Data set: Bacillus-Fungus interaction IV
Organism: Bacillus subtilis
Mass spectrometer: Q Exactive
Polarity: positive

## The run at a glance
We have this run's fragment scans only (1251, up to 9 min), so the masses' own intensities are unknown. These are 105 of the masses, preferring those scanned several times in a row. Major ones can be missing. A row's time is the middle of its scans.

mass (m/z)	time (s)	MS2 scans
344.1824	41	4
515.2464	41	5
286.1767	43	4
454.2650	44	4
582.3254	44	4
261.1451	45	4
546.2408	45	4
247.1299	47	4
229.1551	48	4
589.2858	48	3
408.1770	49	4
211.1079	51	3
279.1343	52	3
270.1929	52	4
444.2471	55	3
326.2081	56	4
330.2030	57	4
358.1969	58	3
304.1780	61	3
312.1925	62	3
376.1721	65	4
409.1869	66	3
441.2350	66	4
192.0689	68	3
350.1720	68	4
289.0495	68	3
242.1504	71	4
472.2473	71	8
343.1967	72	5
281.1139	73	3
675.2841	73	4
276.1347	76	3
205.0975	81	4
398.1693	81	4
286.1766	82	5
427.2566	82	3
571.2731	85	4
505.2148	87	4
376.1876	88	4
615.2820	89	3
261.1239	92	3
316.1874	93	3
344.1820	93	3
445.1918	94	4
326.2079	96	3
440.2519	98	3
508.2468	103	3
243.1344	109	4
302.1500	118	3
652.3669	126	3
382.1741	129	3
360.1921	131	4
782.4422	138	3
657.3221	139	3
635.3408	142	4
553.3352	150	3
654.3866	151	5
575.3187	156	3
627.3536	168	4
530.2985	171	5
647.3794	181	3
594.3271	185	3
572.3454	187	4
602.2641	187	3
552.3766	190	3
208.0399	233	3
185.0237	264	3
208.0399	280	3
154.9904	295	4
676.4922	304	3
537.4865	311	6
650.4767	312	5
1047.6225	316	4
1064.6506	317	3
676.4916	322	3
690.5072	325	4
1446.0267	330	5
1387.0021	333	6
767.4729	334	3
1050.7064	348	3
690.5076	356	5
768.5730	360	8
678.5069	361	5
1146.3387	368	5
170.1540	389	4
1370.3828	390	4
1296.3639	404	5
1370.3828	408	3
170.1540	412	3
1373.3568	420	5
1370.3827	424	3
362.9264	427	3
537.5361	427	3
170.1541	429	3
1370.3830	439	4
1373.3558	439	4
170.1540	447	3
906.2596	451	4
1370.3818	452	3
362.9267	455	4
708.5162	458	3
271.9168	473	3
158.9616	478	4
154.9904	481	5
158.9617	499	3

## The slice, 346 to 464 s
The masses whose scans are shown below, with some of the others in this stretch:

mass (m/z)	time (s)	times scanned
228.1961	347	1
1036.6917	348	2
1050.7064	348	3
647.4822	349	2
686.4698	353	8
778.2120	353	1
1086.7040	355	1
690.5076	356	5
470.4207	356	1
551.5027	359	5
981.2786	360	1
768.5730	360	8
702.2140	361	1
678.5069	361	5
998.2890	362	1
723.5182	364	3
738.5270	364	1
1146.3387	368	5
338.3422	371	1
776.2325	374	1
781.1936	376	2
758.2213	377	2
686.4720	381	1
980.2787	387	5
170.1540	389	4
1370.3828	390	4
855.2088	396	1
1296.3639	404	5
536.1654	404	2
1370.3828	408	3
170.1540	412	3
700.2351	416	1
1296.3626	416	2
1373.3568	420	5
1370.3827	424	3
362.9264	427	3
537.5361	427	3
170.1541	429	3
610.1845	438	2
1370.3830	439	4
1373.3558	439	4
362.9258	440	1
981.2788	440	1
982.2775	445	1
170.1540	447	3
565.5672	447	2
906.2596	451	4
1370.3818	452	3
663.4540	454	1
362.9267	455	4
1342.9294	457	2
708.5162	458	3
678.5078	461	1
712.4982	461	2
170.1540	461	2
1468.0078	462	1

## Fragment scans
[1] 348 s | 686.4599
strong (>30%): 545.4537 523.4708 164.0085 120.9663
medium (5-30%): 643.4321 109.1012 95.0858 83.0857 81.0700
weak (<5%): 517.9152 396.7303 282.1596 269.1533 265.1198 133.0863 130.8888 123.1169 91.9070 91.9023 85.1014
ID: Small ions: 109.1012 C8H13+, 95.0858 C7H11+, 83.0857 C6H11+, 81.0700 C6H9+.

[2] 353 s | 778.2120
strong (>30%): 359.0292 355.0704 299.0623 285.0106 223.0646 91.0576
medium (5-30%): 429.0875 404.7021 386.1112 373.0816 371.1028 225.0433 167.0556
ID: Likely siloxane background ion. Estimated probability 0.95.

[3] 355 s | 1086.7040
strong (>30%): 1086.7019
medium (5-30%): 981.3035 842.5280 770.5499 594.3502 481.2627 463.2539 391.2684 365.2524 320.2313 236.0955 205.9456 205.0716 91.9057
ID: C55H97N7NaO13+; most likely C55H97N7O13 as [M+Na]+. No structure assigned. Estimated probability 0.86. Likely class: Peptidomimetics. This scan alone may not settle the call.

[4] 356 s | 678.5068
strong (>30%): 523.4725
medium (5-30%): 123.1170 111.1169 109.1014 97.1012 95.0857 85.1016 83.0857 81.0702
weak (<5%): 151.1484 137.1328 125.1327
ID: Composition C36H73NO8P+; not identified further. Estimated probability 1.00. Likely class: Glycerophospholipids.

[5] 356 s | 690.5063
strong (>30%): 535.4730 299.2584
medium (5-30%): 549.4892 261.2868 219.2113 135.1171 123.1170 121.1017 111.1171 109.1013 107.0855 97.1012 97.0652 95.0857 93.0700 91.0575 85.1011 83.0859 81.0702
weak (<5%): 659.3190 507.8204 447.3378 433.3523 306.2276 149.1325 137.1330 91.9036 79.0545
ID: Composition C37H73NO8P+; not identified further. Estimated probability 1.00. Likely class: Glycerophospholipids.

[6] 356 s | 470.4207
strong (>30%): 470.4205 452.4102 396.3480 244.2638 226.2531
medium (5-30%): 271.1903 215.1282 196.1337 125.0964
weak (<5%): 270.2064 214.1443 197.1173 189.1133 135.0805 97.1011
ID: C28H56NO4+; most likely C28H55NO4 as [M+H]+. No structure assigned. Estimated probability 0.97. Likely class: Fatty Acyls.

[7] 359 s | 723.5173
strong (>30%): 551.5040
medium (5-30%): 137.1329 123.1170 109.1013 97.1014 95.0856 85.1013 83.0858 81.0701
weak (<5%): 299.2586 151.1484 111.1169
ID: C38H76O10P+; most likely C38H75O10P as [M+H]+. No structure assigned. Estimated probability 0.98. Likely class: Glycerophospholipids.

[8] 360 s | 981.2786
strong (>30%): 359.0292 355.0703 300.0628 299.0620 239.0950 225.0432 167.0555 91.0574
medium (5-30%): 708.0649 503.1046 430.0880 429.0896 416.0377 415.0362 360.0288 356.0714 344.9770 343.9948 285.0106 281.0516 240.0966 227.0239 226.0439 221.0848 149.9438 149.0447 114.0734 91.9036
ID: Likely siloxane background ion. Estimated probability 0.95.

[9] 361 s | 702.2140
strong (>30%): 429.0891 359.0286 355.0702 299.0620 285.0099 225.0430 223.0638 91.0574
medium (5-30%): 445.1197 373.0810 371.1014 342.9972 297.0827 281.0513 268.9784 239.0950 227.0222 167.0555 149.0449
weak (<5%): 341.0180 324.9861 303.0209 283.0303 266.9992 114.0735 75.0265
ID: Likely siloxane background ion. Estimated probability 0.95.

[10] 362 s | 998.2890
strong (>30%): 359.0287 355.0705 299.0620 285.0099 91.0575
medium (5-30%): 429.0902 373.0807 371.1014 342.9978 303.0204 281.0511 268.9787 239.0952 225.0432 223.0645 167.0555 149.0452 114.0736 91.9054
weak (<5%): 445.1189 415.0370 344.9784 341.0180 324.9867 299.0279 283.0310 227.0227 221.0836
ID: Likely siloxane background ion. Estimated probability 0.95.

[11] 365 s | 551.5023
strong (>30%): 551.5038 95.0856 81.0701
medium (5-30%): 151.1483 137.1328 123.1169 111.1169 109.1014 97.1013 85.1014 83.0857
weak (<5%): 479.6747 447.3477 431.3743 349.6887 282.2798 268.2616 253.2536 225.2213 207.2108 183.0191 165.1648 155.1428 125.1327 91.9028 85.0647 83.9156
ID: Ion formula probably C35H67O4+. Estimated probability 0.70. Likely class: Glycerolipids.

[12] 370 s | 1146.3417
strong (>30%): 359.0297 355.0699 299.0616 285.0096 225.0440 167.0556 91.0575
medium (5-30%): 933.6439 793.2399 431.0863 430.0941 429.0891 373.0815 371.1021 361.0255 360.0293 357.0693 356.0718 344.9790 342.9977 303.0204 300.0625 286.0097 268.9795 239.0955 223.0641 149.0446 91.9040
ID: Likely siloxane background ion. Estimated probability 0.95.

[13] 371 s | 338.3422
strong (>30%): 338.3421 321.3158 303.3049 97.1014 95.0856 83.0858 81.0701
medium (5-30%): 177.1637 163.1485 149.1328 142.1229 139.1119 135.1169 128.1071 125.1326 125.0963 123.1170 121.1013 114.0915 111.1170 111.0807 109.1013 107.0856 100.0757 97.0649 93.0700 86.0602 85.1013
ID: Mass differences fit NH3 to 321.3158, H2O + NH3 to 303.3049. C22H44NO+; most likely C22H43NO as [M+H]+. No structure assigned. Estimated probability 0.98. Likely class: Fatty Acyls.

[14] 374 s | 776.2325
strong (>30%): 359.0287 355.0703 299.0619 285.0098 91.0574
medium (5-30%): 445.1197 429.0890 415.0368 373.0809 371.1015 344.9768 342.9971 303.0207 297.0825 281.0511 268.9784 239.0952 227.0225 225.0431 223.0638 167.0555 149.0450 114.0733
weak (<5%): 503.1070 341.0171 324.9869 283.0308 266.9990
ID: Likely siloxane background ion. Estimated probability 0.95.

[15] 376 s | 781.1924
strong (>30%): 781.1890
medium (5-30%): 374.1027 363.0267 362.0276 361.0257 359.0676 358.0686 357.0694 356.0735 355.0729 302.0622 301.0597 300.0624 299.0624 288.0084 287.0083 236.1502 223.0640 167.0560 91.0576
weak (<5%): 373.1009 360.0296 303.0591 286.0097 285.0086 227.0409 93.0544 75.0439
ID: Small ions: 93.0544 C3H9O3+, 75.0439 C3H7O2+.

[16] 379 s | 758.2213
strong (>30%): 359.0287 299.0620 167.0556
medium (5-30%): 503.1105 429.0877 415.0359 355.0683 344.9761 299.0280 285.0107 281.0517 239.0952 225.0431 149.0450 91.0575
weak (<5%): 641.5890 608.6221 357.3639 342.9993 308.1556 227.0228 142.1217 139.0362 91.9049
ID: Likely siloxane background ion. Estimated probability 0.95.

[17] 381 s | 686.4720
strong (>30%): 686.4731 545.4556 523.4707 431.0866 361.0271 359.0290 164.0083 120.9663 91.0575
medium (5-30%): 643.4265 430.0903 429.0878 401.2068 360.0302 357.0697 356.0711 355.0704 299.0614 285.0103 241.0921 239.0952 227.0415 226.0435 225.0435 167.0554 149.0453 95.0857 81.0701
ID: Ion formula probably C35H70NNaO8P+. This scan alone may not settle the call.

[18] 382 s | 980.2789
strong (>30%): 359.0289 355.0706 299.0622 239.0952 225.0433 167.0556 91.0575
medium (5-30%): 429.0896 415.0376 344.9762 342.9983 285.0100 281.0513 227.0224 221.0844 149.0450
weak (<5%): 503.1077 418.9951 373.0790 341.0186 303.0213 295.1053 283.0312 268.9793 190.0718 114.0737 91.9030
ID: Likely siloxane background ion. Estimated probability 0.95.

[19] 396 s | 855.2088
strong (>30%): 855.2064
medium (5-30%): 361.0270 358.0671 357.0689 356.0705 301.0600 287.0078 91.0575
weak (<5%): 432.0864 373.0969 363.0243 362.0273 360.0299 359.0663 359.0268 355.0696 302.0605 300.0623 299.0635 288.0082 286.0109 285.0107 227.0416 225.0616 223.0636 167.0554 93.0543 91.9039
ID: Small ions: 93.0543 C3H9O3+.

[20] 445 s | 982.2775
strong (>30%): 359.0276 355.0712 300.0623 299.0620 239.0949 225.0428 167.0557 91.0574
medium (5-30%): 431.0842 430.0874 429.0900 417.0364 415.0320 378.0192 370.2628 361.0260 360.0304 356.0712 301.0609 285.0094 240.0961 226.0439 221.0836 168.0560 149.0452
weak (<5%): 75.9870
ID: Likely siloxane background ion. Estimated probability 0.95.

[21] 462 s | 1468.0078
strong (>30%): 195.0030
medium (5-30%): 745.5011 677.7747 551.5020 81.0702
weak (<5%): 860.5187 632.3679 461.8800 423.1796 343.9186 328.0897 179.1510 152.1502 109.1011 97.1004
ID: Ion formula probably C76H150NaO20P2+.

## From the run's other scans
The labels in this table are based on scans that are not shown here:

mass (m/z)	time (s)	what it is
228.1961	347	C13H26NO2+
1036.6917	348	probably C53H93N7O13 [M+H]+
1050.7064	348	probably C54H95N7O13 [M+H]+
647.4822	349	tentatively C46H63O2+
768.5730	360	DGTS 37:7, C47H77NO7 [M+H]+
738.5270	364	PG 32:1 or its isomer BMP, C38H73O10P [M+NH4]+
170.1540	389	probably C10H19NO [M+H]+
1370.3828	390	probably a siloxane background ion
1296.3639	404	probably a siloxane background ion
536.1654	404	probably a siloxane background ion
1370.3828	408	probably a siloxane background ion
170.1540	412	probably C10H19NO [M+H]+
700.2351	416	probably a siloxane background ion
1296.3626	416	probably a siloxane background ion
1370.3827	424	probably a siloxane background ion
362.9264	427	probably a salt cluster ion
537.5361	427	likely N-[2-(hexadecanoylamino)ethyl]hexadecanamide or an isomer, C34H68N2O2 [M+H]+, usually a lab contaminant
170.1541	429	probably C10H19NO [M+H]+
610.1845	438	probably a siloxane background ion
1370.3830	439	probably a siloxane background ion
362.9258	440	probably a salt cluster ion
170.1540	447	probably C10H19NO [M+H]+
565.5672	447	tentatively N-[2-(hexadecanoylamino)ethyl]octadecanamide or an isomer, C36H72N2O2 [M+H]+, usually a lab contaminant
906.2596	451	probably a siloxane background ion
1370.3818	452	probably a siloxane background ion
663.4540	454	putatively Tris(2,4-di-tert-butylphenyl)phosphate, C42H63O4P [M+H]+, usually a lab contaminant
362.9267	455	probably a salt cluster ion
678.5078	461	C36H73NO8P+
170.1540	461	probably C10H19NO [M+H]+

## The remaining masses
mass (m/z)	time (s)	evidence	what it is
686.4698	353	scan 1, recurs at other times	unknown (perhaps background, or a peak's tail)
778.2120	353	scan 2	probably a siloxane background ion
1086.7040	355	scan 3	probably C55H97N7O13 [M+Na]+
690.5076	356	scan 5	C37H73NO8P+
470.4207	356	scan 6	probably C28H55NO4 [M+H]+
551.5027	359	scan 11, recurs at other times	tentatively C35H67O4+ (perhaps background, or a peak's tail)
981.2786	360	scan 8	probably a siloxane background ion
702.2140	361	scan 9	probably a siloxane background ion
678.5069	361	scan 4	C36H73NO8P+
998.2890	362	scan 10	probably a siloxane background ion
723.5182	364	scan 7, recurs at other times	probably C38H75O10P [M+H]+ (perhaps background, or a peak's tail)
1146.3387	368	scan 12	probably a siloxane background ion
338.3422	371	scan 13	probably C22H43NO [M+H]+
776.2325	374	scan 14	probably a siloxane background ion
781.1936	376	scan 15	unknown
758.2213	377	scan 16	probably a siloxane background ion
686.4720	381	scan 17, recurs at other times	tentatively C35H70NNaO8P+ (perhaps background, or a peak's tail)
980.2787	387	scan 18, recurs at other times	probably a siloxane background ion (perhaps background, or a peak's tail)
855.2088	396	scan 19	unknown
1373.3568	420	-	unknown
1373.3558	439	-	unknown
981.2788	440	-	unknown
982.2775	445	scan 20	probably a siloxane background ion
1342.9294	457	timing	probably [2M+NH4]+ of the molecule that gives 663.4540 (putatively Tris(2,4-di-tert-butylphenyl)phosphate), usually a lab contaminant
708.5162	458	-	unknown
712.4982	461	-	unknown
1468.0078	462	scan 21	tentatively C76H150NaO20P2+

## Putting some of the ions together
- At 454 s, 2 masses probably come from one molecule, putatively Tris(2,4-di-tert-butylphenyl)phosphate (C42H63O4P), usually a lab contaminant: 663.4540 [M+H]+ and 1342.9294 [2M+NH4]+.